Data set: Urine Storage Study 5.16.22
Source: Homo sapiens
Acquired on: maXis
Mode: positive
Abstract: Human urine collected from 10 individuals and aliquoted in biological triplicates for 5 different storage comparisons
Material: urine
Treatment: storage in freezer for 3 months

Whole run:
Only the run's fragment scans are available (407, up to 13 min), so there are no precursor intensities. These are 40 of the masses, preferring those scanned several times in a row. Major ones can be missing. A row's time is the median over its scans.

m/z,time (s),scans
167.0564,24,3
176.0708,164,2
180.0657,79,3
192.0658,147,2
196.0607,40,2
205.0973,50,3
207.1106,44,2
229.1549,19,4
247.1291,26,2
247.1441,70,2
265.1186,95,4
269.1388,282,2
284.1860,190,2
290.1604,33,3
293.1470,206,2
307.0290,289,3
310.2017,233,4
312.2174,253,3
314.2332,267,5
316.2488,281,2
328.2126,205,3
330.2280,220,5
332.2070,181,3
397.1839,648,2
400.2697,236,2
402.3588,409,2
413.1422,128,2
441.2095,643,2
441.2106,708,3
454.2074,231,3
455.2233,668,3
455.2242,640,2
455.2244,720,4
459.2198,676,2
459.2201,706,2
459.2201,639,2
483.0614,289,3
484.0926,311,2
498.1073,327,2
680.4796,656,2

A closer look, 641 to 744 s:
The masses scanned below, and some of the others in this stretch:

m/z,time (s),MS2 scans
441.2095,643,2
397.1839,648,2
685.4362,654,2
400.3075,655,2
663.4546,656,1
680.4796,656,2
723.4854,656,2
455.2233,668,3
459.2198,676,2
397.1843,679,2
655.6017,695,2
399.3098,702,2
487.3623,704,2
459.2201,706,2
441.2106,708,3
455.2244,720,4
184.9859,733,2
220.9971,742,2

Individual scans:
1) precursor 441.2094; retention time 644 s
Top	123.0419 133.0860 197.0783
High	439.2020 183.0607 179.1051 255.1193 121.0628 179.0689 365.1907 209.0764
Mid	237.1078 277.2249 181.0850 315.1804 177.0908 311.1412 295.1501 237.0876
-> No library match. Formula: undetermined. Neutral losses: C6H10O4 to 295.1501. Fragments with one fitting formula: 133.0860 C6H13O3+. Often a marker: 133.0860 (polyethylene glycol unit); isomers are possible.

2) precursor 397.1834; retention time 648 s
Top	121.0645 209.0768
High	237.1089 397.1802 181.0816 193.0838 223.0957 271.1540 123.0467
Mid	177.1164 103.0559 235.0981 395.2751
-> Ion formula C18H30NaO8+; adduct and structure open. A better scan would help confirm this.

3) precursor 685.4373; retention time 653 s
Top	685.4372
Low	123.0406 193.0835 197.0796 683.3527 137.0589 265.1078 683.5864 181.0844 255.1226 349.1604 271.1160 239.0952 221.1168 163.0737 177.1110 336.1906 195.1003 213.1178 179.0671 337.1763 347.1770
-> Tentative composition C42H63NaO4P+. Another ion of the same compound would help confirm this.

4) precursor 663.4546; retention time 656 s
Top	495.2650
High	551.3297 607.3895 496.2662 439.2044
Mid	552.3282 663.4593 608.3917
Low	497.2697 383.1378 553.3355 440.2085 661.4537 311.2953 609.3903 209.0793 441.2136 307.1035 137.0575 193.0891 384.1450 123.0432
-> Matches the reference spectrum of Tris(2,4-di-tert-butylphenyl)phosphate. Formula C42H63O4P, ion [M+H]+, structure c1cc(C(C)(C)C)cc(C(C)(C)C)c1OP(=O)(Oc1ccc(C(C)(C)C)cc1C(C)(C)C)Oc1ccc(C(C)(C)C)cc1C(C)(C)C. Compound class: Organic acids and derivatives / Organic phosphoric acids and derivatives.
Peaks:
- 439.2044 C26H32O4P+
- 495.2650 C30H40O4P+ (loss of C12H24)
- 551.3297 C34H48O4P+ (loss of C8H16)
- 607.3895 C38H56O4P+ (loss of C4H8)

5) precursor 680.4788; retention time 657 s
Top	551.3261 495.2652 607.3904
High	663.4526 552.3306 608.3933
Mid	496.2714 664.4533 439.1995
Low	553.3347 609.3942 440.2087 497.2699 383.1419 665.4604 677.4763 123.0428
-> Appears at about the same time as scan 4, and together they fit one molecule, C42H63O4P, as [M+H]+ there and [M+NH4]+ here. The ion is then C42H67NO4P+.

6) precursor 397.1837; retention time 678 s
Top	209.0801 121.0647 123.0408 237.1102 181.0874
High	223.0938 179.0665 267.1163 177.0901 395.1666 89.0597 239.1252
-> Tentative composition C18H30NaO8+. Estimated probability 0.59.
Peaks:
- 89.0597 C4H9O2+
- 121.0647 C8H9O+
- 123.0408 C5H8NaO2+
- 209.0801 C11H13O4+
- 223.0938 C10H16NaO4+ (loss of C8H14O4)
- 237.1102 C11H18NaO4+ (loss of C7H12O4)
- 239.1252 C11H20NaO4+ (loss of C7H10O4)

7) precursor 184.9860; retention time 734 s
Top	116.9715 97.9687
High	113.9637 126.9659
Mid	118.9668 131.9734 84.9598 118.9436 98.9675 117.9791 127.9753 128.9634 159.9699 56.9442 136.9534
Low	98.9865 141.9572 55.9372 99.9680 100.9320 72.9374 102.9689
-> Likely inorganic or metal-containing ion. Estimated probability 0.80.

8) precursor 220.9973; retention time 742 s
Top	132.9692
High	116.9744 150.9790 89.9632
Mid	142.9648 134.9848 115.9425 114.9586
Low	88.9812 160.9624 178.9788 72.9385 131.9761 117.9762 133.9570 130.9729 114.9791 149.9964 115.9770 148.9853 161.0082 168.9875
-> Likely inorganic or metal-containing ion. Estimated probability 0.80.

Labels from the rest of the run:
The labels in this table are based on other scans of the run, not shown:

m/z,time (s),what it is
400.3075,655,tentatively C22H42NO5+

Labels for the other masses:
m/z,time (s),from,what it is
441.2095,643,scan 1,unassigned
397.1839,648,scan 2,probably C18H30NaO8+
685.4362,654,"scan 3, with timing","probably [M+Na]+ of the molecule that gives 663.4546 (putatively Tris(2,4-di-tert-butylphenyl)phosphate), usually a lab contaminant"
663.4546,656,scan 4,"putatively Tris(2,4-di-tert-butylphenyl)phosphate, C42H63O4P [M+H]+, usually a lab contaminant"
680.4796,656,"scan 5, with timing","probably [M+NH4]+ of the molecule that gives 663.4546 (putatively Tris(2,4-di-tert-butylphenyl)phosphate), usually a lab contaminant"
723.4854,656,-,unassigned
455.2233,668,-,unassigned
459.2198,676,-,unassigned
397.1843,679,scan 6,tentatively C18H30NaO8+
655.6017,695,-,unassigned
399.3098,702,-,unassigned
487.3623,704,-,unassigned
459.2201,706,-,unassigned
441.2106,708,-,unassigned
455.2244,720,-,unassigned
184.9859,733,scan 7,probably an inorganic or metal-containing ion
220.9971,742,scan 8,probably an inorganic or metal-containing ion

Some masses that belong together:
- At 656 s, 3 masses probably come from one molecule, putatively Tris(2,4-di-tert-butylphenyl)phosphate (C42H63O4P), usually a lab contaminant: 663.4546 [M+H]+, 685.4362 [M+Na]+ and 680.4796 [M+NH4]+.